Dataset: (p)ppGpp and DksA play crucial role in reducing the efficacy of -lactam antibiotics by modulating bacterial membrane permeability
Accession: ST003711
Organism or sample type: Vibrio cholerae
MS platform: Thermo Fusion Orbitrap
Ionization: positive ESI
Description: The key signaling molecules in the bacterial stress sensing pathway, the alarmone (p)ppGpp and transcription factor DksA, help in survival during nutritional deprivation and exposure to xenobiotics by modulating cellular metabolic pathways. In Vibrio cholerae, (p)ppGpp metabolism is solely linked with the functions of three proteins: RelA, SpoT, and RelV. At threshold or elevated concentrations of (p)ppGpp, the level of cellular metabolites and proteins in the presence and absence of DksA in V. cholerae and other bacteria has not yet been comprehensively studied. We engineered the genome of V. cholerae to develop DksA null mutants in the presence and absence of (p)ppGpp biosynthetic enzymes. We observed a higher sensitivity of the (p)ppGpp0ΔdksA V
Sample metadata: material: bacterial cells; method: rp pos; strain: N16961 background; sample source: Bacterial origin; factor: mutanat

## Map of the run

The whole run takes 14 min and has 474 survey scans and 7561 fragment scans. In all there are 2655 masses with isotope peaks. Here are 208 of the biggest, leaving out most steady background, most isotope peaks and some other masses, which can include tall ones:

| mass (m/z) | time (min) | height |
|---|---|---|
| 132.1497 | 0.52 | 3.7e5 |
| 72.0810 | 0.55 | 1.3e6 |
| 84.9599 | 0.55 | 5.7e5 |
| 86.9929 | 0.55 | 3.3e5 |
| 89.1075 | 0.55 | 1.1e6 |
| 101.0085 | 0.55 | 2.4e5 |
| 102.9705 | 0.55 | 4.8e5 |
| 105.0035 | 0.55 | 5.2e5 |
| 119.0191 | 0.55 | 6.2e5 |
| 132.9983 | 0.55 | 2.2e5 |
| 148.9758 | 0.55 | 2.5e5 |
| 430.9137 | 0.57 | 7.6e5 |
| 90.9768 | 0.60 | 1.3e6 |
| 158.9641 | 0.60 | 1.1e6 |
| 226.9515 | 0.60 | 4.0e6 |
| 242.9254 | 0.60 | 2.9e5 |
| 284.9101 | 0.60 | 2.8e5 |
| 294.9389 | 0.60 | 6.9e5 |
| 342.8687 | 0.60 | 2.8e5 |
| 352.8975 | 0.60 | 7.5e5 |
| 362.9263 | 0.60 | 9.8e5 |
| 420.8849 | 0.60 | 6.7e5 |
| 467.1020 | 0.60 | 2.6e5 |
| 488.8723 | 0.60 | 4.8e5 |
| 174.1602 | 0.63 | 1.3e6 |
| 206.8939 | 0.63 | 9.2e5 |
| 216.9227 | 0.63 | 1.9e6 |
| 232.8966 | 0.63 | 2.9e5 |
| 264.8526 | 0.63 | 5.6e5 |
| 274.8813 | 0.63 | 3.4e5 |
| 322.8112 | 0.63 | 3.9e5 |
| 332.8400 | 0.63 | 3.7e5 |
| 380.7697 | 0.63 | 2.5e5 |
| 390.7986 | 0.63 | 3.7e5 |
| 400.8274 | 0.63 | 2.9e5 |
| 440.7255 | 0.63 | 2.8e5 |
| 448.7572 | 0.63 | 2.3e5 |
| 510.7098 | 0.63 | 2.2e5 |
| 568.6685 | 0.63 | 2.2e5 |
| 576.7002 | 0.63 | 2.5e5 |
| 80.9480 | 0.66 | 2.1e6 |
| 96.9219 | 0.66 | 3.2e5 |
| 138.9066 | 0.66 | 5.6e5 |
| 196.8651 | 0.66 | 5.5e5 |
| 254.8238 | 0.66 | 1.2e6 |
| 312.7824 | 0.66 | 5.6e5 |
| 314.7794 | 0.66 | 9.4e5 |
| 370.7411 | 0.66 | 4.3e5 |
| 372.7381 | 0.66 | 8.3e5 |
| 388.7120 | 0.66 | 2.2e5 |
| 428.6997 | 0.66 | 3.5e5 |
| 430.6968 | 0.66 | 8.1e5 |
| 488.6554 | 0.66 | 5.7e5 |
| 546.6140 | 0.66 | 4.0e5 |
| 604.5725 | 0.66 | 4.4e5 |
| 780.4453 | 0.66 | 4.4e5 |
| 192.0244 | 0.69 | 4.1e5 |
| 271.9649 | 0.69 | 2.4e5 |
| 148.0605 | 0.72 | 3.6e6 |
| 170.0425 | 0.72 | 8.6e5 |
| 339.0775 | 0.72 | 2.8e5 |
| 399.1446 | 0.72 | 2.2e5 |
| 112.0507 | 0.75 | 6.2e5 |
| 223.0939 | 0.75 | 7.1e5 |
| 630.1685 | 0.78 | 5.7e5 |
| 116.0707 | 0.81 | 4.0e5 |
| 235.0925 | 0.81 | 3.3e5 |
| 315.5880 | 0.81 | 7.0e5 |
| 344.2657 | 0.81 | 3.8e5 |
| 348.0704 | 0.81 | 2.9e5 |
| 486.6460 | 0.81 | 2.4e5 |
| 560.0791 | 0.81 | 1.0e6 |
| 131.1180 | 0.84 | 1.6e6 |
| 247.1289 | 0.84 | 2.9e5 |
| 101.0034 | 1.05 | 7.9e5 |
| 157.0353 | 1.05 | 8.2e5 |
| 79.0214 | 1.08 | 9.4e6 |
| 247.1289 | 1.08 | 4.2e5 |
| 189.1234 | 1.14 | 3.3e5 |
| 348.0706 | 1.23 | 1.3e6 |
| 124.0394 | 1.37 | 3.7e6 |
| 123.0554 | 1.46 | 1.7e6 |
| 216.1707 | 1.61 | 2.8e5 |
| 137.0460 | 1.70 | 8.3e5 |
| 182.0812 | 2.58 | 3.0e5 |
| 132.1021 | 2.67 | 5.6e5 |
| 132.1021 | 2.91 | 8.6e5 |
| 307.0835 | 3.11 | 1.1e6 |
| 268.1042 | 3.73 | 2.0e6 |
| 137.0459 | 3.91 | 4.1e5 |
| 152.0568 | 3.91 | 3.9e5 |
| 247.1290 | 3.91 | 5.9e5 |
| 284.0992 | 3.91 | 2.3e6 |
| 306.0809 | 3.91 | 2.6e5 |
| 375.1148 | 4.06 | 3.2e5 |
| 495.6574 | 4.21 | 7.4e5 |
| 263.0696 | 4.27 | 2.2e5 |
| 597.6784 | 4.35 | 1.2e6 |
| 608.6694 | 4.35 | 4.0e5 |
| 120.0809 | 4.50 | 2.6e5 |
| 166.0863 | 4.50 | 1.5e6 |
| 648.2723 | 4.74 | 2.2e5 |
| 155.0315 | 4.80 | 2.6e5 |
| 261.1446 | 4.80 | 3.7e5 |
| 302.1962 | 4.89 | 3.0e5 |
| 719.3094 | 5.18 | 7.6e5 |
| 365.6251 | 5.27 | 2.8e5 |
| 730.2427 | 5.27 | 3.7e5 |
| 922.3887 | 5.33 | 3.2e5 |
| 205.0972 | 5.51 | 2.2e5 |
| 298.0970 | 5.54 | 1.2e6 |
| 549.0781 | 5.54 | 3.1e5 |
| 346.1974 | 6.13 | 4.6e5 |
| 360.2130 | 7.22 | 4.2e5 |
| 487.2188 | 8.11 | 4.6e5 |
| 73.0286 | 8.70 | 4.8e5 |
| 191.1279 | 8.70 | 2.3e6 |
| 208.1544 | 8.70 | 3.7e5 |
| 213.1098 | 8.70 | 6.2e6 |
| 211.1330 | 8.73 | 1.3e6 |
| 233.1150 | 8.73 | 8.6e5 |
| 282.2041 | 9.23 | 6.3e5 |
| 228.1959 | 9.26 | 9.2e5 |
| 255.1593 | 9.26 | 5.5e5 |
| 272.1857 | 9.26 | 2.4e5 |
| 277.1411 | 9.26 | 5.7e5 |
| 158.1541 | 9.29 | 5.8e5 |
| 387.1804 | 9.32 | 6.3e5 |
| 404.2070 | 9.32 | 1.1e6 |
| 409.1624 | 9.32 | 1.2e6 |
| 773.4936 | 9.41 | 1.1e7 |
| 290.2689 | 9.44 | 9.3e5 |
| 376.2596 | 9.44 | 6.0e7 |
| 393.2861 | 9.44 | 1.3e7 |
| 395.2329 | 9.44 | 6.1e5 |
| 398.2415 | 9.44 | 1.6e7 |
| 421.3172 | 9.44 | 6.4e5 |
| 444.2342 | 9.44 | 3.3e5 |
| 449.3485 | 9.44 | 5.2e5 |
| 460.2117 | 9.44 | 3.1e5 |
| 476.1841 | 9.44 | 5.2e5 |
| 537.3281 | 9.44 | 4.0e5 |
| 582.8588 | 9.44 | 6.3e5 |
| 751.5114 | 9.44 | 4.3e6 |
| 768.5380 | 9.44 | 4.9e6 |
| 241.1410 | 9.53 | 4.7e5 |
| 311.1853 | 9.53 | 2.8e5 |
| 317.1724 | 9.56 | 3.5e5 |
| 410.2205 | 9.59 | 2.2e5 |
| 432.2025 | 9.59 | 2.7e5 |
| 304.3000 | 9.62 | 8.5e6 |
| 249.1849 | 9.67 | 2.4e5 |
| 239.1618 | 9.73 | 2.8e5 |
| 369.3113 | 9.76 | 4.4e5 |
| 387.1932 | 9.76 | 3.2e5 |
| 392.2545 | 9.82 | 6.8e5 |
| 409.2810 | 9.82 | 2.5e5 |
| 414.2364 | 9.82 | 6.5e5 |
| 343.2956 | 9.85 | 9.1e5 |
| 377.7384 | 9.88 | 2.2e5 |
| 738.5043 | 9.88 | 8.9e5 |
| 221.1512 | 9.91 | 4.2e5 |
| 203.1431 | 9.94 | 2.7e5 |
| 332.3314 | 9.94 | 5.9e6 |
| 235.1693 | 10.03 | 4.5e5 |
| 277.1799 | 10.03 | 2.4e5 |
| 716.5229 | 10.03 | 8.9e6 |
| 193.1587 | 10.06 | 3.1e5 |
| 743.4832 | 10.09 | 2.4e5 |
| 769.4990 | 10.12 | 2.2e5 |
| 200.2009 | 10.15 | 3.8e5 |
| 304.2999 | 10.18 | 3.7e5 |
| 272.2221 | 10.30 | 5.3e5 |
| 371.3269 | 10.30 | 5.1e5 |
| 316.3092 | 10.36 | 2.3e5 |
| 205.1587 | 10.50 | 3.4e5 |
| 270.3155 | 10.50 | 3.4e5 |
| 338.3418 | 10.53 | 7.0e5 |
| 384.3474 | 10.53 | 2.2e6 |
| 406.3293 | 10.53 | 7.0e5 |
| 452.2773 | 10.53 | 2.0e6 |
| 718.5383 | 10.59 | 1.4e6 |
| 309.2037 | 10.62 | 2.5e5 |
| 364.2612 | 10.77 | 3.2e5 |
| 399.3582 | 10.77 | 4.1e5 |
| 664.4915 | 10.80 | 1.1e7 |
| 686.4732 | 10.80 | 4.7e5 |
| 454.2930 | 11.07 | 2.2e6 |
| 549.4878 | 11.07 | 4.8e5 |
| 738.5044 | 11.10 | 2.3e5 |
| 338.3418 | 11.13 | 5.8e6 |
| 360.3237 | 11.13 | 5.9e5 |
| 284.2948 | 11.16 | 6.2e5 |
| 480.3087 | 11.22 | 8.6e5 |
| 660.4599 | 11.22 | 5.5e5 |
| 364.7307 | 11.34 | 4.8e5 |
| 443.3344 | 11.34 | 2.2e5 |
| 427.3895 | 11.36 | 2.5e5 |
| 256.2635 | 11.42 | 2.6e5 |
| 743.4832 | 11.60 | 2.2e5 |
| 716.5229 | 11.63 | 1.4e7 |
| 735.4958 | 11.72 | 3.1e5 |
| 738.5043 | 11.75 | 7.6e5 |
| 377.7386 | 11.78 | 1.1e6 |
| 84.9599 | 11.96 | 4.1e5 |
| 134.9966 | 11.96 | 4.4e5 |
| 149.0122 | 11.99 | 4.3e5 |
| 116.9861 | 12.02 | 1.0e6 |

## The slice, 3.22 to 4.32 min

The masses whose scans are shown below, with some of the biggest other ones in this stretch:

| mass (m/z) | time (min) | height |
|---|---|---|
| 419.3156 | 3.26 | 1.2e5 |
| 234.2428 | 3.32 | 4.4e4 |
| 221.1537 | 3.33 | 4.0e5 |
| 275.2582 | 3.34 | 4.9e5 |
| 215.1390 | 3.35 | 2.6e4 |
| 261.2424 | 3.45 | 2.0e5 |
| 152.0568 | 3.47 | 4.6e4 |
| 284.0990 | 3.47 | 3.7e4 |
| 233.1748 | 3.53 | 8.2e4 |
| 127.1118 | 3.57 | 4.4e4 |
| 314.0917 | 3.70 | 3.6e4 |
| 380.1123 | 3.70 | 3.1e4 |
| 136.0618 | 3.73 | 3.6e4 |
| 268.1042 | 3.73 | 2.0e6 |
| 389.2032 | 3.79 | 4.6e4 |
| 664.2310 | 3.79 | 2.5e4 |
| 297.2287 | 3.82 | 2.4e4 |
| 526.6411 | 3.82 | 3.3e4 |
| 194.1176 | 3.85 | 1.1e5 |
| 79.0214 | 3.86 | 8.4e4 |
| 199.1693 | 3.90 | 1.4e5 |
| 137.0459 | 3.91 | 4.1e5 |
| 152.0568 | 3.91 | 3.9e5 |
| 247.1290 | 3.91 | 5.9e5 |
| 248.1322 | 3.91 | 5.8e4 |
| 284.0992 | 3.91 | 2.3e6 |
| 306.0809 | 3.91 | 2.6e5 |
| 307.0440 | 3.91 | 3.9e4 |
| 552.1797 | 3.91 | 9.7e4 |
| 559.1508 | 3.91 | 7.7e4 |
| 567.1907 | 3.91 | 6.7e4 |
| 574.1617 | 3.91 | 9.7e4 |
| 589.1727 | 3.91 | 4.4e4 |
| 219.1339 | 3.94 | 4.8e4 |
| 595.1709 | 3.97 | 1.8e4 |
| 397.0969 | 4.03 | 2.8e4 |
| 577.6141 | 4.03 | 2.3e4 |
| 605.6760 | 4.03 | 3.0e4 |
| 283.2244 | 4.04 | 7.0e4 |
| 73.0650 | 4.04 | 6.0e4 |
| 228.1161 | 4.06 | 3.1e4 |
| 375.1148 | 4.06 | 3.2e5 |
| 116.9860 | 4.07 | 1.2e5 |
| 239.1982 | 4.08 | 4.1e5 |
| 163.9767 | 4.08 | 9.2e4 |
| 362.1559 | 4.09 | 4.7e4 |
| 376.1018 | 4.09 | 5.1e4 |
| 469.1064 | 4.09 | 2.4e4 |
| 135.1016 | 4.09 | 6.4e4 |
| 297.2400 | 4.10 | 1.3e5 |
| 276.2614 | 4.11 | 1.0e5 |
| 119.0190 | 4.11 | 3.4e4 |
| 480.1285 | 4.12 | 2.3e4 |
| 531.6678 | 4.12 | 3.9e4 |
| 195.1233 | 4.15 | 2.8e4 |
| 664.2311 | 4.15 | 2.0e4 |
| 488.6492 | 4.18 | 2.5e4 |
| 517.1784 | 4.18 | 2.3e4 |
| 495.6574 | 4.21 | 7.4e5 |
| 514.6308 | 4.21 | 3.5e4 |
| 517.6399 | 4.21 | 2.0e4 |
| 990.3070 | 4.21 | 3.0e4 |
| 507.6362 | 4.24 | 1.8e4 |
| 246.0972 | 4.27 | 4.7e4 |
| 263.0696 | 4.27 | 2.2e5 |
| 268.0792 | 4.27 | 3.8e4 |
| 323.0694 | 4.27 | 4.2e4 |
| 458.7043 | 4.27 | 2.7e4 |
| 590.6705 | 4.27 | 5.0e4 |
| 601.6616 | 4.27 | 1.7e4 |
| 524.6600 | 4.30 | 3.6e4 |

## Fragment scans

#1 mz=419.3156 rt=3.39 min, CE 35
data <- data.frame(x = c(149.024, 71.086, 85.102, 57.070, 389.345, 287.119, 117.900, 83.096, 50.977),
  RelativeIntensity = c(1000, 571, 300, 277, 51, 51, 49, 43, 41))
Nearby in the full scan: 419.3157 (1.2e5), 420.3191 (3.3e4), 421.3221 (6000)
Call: Fragment formulas: 149.024 C8H5O3+, 71.086 C5H11+. Formula only (level 4): C26H42O4, [M+H]+.

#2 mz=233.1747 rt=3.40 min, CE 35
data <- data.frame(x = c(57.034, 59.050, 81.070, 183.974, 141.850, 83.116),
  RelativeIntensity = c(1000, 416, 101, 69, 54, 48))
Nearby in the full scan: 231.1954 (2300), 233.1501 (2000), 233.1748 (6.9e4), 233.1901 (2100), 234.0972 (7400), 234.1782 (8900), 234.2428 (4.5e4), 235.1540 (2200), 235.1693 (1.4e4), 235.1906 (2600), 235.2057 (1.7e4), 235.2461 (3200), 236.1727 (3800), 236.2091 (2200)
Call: Fragment formulas: 81.070 C6H9+, 59.050 C3H7O+, 57.034 C3H5O+. The ion is C12H25O4+.
Ranked candidates:
- 0.05 C=CCOCC(C)OCC(C)OCC(C)O as [M+H]+
- 0.05 Tetrapropylene glycol, CC(O)COC(C)COC(C)COC(C)CO as [M+H-H2O]+
- 0.90 something else

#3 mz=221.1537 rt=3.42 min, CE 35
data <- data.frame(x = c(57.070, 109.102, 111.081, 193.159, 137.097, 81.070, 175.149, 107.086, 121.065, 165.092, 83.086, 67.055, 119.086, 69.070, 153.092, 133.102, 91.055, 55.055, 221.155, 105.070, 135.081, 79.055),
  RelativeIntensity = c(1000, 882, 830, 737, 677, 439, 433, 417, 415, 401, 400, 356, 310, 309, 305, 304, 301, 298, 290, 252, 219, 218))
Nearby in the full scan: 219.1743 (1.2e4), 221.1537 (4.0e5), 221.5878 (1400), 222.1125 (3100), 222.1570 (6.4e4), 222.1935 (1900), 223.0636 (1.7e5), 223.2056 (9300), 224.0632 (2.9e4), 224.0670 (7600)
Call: Fragment formulas: 193.159 C13H21O+, 137.097 C9H13O+, 111.081 C7H11O+, 109.102 C8H13+, 81.070 C6H9+, 57.070 C4H9+. The ion is C14H21O2+.

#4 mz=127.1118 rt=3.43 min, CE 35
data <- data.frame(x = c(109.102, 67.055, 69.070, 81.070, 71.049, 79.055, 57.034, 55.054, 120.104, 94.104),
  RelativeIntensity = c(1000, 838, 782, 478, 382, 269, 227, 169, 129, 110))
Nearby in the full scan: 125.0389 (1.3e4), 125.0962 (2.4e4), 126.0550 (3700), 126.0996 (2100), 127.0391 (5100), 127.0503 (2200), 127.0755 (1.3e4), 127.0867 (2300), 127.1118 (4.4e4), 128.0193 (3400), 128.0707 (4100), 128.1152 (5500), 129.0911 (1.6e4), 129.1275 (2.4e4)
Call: Assigned ions: 109.102 C8H13+, 81.070 C6H9+, 79.055 C6H7+, 71.049 C4H7O+, 69.070 C5H9+, 67.055 C5H7+. Likely formula C8H14O ([M+H]+, ion C8H15O+).

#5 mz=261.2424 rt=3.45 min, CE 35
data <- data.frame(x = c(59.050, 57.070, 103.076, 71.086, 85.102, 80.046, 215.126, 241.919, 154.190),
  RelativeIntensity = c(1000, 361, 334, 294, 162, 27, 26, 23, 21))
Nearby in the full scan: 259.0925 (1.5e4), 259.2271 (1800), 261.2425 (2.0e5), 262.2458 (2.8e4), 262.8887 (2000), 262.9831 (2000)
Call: Fragment formulas: 103.076 C5H11O2+, 85.102 C6H13+, 71.086 C5H11+, 59.050 C3H7O+, 57.070 C4H9+. Likely formula C15H32O3 ([M+H]+, ion C15H33O3+). Class: Organooxygen compounds.
Ranked candidates for C15H32O3 [M+H]+:
- 0.45 1-[2-(2-methoxyethoxy)ethoxy]decane, CCCCCCCCCCOCCOCCOC
- 0.55 something else

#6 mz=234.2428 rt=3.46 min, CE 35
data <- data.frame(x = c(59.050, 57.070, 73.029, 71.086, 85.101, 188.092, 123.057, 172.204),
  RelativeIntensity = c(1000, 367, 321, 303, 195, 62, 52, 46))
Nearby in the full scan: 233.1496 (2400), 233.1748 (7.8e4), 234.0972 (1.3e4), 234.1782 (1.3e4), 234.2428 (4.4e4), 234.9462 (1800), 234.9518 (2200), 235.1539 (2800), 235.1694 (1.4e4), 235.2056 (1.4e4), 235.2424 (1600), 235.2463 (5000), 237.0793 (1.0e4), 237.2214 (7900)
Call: Peaks explained: 85.101 C6H13+, 71.086 C5H11+, 59.050 C3H7O+, 57.070 C4H9+. Likely formula C13H28O2 ([M+NH4]+, ion C13H32NO2+). Class: Organooxygen compounds.

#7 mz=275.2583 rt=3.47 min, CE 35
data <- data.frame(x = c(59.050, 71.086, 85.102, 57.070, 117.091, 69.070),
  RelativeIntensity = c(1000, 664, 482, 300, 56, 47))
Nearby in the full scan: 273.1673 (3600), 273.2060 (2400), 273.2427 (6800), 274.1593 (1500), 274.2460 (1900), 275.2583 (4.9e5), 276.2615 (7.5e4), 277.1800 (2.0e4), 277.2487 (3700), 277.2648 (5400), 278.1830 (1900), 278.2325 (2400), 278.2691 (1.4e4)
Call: Peaks explained: 71.086 C5H11+, 59.050 C3H7O+. Likely formula C16H34O3 ([M+H]+, ion C16H35O3+).
Ranked candidates for C16H34O3 [M+H]+:
- 0.11 1-(1-decoxypropan-2-yloxy)propan-2-ol, CCCCCCCCCCOCC(C)OCC(C)O
- 0.08 CC(C)CCCC(C)CCOCC(C)OCC(C)O (in silico)
- 0.81 something else

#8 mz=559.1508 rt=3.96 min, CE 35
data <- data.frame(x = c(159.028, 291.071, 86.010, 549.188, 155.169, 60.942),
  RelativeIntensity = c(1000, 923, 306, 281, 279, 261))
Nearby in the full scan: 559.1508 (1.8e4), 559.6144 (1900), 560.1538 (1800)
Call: Likely Inosine, O=c1nc[nH]c2c1ncn2C1OC(CO)C(O)C1O (C10H12N4O5, [2M+Na]+). This ion alone may not settle the call.

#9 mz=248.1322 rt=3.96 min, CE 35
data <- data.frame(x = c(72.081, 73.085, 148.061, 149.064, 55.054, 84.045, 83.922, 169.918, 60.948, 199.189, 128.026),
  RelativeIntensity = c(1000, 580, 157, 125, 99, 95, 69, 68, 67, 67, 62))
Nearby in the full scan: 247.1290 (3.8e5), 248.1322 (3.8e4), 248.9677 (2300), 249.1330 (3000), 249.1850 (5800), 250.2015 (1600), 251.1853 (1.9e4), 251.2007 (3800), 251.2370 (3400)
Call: Likely formula C10H18N2O5 ([M+H]+, ion C10H19N2O5+). Class: Carboxylic acids and derivatives. What was isolated is the M+1 isotope of that ion.

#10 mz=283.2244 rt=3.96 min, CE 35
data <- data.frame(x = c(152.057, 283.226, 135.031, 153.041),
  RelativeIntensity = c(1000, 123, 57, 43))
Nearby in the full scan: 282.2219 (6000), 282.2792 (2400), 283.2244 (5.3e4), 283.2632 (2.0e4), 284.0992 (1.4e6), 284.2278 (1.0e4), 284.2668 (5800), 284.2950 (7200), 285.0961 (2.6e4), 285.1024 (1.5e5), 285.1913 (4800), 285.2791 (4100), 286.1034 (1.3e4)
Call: The ion is C15H32NaO3+. This ion alone may not settle the call. Much of the strong signal is not assigned to this ion.

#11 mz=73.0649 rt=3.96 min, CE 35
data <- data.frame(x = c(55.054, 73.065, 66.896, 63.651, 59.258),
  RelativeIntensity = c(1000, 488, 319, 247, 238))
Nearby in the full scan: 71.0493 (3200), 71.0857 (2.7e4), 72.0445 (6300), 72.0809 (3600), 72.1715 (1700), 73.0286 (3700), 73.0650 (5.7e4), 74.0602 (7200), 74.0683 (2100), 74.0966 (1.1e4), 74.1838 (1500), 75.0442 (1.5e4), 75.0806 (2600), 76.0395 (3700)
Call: Precursor loses H2O to 55.054. Likely formula C4H8O ([M+H]+, ion C4H9O+). Class: Organooxygen compounds. This scan alone may not settle the call.
Ranked candidates for C4H8O [M+H]+:
- 0.23 2-methylpropanal, CC(C)C=O
- 0.06 3-Buten-1-ol, C=CCCO
- 0.06 Cyclobutanol, OC1CCC1
- 0.05 Butanone, CCC(C)=O
- 0.60 something else

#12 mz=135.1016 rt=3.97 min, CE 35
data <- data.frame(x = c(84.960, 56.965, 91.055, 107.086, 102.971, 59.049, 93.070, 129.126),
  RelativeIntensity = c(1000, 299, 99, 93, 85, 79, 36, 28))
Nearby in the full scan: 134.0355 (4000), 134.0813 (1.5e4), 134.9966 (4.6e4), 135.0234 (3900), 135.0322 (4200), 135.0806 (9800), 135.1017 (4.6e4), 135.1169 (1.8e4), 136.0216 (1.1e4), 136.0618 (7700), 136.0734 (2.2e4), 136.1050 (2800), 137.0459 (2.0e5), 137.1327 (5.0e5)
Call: Ion formula probably C6H15O3+. Much of the strong signal is not assigned to this ion. The spectrum may be mixed.

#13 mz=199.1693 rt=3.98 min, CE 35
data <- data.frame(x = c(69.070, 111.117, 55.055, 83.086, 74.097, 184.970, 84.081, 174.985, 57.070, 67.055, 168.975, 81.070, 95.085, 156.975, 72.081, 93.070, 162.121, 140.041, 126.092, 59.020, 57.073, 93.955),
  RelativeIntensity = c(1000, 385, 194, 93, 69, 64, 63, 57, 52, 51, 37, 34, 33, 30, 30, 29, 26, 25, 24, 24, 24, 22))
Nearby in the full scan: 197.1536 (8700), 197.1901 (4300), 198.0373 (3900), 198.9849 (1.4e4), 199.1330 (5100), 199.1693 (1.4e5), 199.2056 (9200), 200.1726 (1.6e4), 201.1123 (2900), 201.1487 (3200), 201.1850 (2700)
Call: Fragments: 111.117 C8H15+, 69.070 C5H9+, 55.055 C4H7+. Likely formula C12H22O2 ([M+H]+, ion C12H23O2+).

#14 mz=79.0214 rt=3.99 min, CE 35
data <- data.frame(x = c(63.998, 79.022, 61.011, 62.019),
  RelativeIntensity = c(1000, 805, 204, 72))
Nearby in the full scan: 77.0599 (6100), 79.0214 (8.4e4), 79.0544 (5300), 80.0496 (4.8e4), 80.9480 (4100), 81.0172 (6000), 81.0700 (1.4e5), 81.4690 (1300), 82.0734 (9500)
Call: Precursor loses H2O to 61.011. [M+H]+ of C2H6OS: Dimethyl sulfoxide, C[S+](C)[O-].
Ranked candidates for C2H6OS [M+H]+:
- 0.90 Dimethyl sulfoxide, C[S+](C)[O-]
- 0.10 something else

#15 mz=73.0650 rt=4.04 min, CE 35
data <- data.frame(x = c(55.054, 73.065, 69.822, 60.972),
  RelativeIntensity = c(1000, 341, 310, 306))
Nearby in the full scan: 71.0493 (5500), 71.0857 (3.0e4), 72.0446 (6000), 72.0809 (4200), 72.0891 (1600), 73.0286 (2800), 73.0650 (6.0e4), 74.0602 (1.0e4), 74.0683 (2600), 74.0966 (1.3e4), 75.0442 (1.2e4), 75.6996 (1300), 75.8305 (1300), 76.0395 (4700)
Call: Precursor loses H2O to 55.054. Likely formula C4H8O ([M+H]+, ion C4H9O+). Class: Organooxygen compounds. This scan alone may not settle the call.
Ranked candidates for C4H8O [M+H]+:
- 0.42 Butanone, CCC(C)=O
- 0.10 2-methylpropanal, CC(C)C=O
- 0.48 something else

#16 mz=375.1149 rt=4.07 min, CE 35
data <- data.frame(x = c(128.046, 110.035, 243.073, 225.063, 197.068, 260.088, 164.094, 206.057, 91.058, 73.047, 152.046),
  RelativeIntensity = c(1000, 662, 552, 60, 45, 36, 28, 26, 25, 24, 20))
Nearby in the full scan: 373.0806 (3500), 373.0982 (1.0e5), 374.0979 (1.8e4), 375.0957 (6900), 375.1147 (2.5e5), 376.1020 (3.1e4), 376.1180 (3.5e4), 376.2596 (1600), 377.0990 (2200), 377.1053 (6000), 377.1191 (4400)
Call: Precursor loses C5H8O4 to 243.073. Assigned product ions: 243.073 C8H11N4O5+, 225.063 C8H9N4O4+, 128.046 C4H6N3O2+, 110.035 C4H4N3O+. Likely Nc1c(C(=O)NC(CC(=O)O)C(=O)O)ncn1C1OC(CO)C(O)C1O (C13H18N4O9, [M+H]+). Class: Purine nucleosides.
Ranked candidates for C13H18N4O9 [M+H]+:
- 0.74 Nc1c(C(=O)NC(CC(=O)O)C(=O)O)ncn1C1OC(CO)C(O)C1O
- 0.26 something else

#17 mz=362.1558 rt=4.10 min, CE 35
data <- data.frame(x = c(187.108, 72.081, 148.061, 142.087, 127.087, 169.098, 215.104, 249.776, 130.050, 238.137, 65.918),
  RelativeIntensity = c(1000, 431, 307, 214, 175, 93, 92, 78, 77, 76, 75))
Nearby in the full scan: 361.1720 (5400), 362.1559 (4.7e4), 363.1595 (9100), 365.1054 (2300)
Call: Assigned ions: 187.108 C8H15N2O3+, 148.061 C5H10NO4+, 72.081 C4H10N+. Tentatively Asp-Val-Glu, CC(C)C(NC(=O)C(N)CC(=O)O)C(=O)NC(CCC(=O)O)C(=O)O or a related isomer (C14H23N3O8, [M+H]+). Class: Polypeptides.
Ranked candidates for C14H23N3O8 [M+H]+:
- 0.42 Asp-Val-Glu, CC(C)C(NC(=O)C(N)CC(=O)O)C(=O)NC(CCC(=O)O)C(=O)O
- 0.07 Val-Asp-Glu, CC(C)C(N)C(=O)NC(CC(=O)O)C(=O)NC(CCC(=O)O)C(=O)O
- 0.51 something else

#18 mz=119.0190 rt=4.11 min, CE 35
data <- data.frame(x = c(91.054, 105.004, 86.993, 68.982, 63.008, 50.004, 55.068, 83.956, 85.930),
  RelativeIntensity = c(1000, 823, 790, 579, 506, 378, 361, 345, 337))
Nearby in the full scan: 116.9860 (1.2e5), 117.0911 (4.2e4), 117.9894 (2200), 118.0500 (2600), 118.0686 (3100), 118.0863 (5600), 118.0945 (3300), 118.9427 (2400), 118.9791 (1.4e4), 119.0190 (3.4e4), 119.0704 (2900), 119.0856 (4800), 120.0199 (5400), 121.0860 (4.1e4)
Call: Likely magnesium adduct ion: MgC2H7O4+. This scan alone may not settle the call.

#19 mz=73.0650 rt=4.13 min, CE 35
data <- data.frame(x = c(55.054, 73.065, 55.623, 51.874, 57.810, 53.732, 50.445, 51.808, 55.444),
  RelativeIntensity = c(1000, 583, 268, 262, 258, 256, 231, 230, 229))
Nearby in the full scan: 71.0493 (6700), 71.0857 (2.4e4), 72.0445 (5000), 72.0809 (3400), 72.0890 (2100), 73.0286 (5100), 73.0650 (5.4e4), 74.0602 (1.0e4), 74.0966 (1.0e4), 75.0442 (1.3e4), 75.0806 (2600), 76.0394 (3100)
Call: Precursor loses H2O to 55.054. The ion is C4H9O+. This scan alone may not settle the call. Much of the strong signal is not assigned to this ion.

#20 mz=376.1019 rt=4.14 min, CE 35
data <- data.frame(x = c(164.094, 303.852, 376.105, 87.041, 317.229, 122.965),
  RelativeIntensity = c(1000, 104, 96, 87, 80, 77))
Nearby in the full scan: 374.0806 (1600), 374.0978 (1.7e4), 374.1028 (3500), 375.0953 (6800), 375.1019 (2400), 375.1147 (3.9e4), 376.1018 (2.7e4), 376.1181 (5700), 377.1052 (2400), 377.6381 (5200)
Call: Likely formula C12H18N5O7P ([M+H]+, ion C12H19N5O7P+).
Ranked candidates for C12H18N5O7P [M+H]+:
- 0.14 N(6),N(6)-dimethyl-AMP, CN(C)c1ncnc2c1ncn2C1OC(COP(=O)(O)O)C(O)C1O
- 0.10 CCNc1ncnc2c1ncn2C1OC(COP(=O)(O)O)C(O)C1O (in silico)
- 0.07 CN(C)c1ncnc2c1ncn2C1OC(CO)C(OP(=O)(O)O)C1O
- 0.04 CN=c1c2ncn(C3OC(CO)C(OP(=O)(O)O)C3O)c2ncn1C
- 0.04 CN=c1c2ncn(C3OC(COP(=O)(O)O)C(O)C3O)c2ncn1C
- 0.61 something else

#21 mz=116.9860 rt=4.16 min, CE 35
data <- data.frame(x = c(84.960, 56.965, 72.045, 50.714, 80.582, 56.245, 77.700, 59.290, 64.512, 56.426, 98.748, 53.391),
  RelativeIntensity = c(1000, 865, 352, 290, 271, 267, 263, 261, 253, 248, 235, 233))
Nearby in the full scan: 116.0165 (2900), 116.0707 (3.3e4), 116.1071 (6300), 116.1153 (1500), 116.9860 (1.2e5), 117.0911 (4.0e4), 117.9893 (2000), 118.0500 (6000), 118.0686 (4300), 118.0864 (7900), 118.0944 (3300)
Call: Likely inorganic or metal-containing ion. This scan alone may not settle the call.

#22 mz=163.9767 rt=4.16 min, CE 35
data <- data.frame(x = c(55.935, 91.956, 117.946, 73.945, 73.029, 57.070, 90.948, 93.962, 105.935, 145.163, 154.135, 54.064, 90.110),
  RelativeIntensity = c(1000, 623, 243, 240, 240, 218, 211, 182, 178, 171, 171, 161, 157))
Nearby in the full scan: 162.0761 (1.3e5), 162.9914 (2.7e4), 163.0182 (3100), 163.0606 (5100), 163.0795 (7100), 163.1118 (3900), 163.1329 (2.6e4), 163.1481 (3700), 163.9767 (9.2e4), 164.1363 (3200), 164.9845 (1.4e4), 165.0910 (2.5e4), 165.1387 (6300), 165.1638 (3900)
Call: Likely inorganic or metal-containing ion.

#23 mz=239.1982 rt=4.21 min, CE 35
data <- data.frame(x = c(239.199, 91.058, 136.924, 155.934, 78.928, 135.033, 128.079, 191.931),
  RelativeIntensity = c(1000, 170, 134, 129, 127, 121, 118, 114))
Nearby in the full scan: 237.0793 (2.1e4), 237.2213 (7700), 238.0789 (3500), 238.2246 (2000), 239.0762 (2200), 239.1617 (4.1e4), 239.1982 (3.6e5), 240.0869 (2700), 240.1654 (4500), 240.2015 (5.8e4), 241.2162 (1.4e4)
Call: Likely siloxane background ion. This scan alone may not settle the call.

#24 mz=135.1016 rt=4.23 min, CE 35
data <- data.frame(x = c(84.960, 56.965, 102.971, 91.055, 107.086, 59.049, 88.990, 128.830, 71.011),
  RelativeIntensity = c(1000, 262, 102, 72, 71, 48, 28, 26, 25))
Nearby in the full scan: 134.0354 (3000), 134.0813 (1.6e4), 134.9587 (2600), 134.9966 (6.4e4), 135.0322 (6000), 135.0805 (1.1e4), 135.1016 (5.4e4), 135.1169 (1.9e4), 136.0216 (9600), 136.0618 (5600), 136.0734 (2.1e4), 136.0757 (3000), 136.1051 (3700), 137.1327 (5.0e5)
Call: Ion formula probably C6H15O3+. Much of the strong signal is not assigned to this ion. The spectrum may be mixed.

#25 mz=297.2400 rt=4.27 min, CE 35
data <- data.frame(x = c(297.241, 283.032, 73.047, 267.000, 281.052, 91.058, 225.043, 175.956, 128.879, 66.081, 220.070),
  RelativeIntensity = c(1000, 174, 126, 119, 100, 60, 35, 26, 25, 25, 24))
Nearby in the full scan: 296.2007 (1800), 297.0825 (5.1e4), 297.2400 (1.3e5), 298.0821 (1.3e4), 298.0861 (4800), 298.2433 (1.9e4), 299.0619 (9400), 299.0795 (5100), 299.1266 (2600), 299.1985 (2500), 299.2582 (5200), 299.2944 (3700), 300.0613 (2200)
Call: The ion is C16H34NaO3+. This ion alone may not settle the call.

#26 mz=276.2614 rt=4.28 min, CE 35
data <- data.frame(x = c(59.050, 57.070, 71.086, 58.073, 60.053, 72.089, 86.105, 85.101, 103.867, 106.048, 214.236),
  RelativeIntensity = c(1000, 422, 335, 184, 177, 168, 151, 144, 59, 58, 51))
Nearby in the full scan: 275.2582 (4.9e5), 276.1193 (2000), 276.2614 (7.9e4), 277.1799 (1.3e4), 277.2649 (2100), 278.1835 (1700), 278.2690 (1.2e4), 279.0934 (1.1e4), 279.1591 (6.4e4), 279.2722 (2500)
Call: Likely formula C16H34O3 ([M+H]+, ion C16H35O3+). What was isolated is the M+1 isotope of that ion.

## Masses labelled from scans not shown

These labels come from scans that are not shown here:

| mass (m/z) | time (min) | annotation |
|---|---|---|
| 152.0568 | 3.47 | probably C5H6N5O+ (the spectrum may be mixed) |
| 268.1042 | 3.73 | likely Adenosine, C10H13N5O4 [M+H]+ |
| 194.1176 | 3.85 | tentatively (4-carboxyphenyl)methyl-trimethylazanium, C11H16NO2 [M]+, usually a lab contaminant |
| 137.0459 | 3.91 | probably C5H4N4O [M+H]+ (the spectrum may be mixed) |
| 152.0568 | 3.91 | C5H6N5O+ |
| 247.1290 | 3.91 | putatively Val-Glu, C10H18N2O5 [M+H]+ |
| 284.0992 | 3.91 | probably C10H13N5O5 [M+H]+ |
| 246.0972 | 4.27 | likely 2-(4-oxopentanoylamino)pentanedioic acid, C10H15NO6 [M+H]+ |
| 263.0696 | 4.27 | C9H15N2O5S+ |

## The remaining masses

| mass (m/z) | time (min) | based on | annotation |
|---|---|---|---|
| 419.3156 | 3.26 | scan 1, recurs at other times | probably C26H42O4 [M+H]+ (perhaps background, or a peak's tail) |
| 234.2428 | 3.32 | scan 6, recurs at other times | probably C13H28O2 [M+NH4]+ (perhaps background, or a peak's tail) |
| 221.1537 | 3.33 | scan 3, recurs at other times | C14H21O2+ (perhaps background, or a peak's tail) |
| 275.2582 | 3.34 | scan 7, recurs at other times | probably C16H34O3 [M+H]+ (perhaps background, or a peak's tail) |
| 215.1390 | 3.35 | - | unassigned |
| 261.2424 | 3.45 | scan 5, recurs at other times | probably C15H32O3 [M+H]+ (perhaps background, or a peak's tail) |
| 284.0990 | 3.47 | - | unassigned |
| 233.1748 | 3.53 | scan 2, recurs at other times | C12H25O4+ (perhaps background, or a peak's tail) |
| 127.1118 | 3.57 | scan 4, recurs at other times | probably C8H14O [M+H]+ (perhaps background, or a peak's tail) |
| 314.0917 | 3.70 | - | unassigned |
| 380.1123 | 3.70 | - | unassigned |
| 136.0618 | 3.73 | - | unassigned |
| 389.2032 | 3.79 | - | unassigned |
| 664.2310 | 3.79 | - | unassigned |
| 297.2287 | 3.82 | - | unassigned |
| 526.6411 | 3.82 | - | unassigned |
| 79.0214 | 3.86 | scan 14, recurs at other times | Dimethyl sulfoxide, C2H6OS [M+H]+, usually a lab contaminant (perhaps background, or a peak's tail) |
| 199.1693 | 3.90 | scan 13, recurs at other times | probably C12H22O2 [M+H]+ (perhaps background, or a peak's tail) |
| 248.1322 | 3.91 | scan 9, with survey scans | probably an isotope peak of 247.1290 |
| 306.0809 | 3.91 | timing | probably [M+Na]+ of the molecule that gives 284.0992 (C10H13N5O5) |
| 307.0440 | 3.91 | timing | probably [M+K]+ of the molecule that gives 559.1508 (likely Inosine) |
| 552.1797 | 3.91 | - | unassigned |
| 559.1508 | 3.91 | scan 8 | likely Inosine, C10H12N4O5 [2M+Na]+ |
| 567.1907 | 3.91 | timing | probably [2M+H]+ of the molecule that gives 284.0992 (C10H13N5O5) |
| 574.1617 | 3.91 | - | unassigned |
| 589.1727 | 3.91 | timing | probably [2M+Na]+ of the molecule that gives 284.0992 (C10H13N5O5) |
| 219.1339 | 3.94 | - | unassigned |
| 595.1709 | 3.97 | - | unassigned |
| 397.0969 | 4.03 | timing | probably [M+Na]+ of the molecule that gives 375.1148 (C13H18N4O9) |
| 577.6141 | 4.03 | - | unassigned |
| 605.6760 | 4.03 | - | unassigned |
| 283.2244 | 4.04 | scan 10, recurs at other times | probably C15H32NaO3+ (the spectrum may be mixed) (perhaps background, or a peak's tail) |
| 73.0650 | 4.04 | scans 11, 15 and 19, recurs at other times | probably C4H8O [M+H]+ (perhaps background, or a peak's tail) |
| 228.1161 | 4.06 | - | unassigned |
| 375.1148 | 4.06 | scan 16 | likely Nc1c(C(=O)NC(CC(=O)O)C(=O)O)ncn1C1OC(CO)C(O)C1O, C13H18N4O9 [M+H]+ |
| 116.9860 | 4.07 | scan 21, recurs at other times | probably an inorganic or metal-containing ion (perhaps background, or a peak's tail) |
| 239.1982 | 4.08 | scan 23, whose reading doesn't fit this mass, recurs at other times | unassigned (perhaps background, or a peak's tail) |
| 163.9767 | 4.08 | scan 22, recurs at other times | probably an inorganic or metal-containing ion (perhaps background, or a peak's tail) |
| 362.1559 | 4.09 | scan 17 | tentatively Asp-Val-Glu or an isomer, C14H23N3O8 [M+H]+ |
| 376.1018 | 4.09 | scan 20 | probably C12H18N5O7P [M+H]+ |
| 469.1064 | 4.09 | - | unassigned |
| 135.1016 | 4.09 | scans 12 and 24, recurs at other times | tentatively C6H15O3+ (the spectrum may be mixed) (perhaps background, or a peak's tail) |
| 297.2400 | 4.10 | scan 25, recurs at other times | probably C16H34NaO3+ (perhaps background, or a peak's tail) |
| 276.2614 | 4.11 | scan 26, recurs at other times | perhaps an isotope peak of C16H35O3+ (perhaps background, or a peak's tail) |
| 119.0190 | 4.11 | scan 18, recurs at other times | probably a magnesium adduct ion (perhaps background, or a peak's tail) |
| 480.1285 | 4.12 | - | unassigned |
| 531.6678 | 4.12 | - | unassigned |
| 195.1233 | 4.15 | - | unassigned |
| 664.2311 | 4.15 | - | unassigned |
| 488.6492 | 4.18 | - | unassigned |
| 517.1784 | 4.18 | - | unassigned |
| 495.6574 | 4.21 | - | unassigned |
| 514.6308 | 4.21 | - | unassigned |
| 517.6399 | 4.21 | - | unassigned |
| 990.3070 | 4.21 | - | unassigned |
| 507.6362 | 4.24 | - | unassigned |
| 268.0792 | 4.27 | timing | probably [M+Na]+ of the molecule that gives 246.0972 (likely 2-(4-oxopentanoylamino)pentanedioic acid) |
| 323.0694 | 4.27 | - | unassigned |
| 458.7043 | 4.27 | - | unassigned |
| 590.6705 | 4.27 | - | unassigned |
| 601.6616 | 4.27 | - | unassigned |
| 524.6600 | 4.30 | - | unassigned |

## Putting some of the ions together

- At 3.91 min, 2 masses probably come from one molecule, likely Inosine (C10H12N4O5): 559.1508 [2M+Na]+ and 307.0440 [M+K]+.
- At 3.91 min, 4 masses probably come from one molecule, C10H13N5O5: 284.0992 [M+H]+, 306.0809 [M+Na]+, 567.1907 [2M+H]+ and 589.1727 [2M+Na]+.
- At 4.06 min, 2 masses probably come from one molecule, likely Nc1c(C(=O)NC(CC(=O)O)C(=O)O)ncn1C1OC(CO)C(O)C1O (C13H18N4O9): 375.1148 [M+H]+ and 397.0969 [M+Na]+.
- At 4.27 min, 2 masses probably come from one molecule, likely 2-(4-oxopentanoylamino)pentanedioic acid (C10H15NO6): 246.0972 [M+H]+ and 268.0792 [M+Na]+.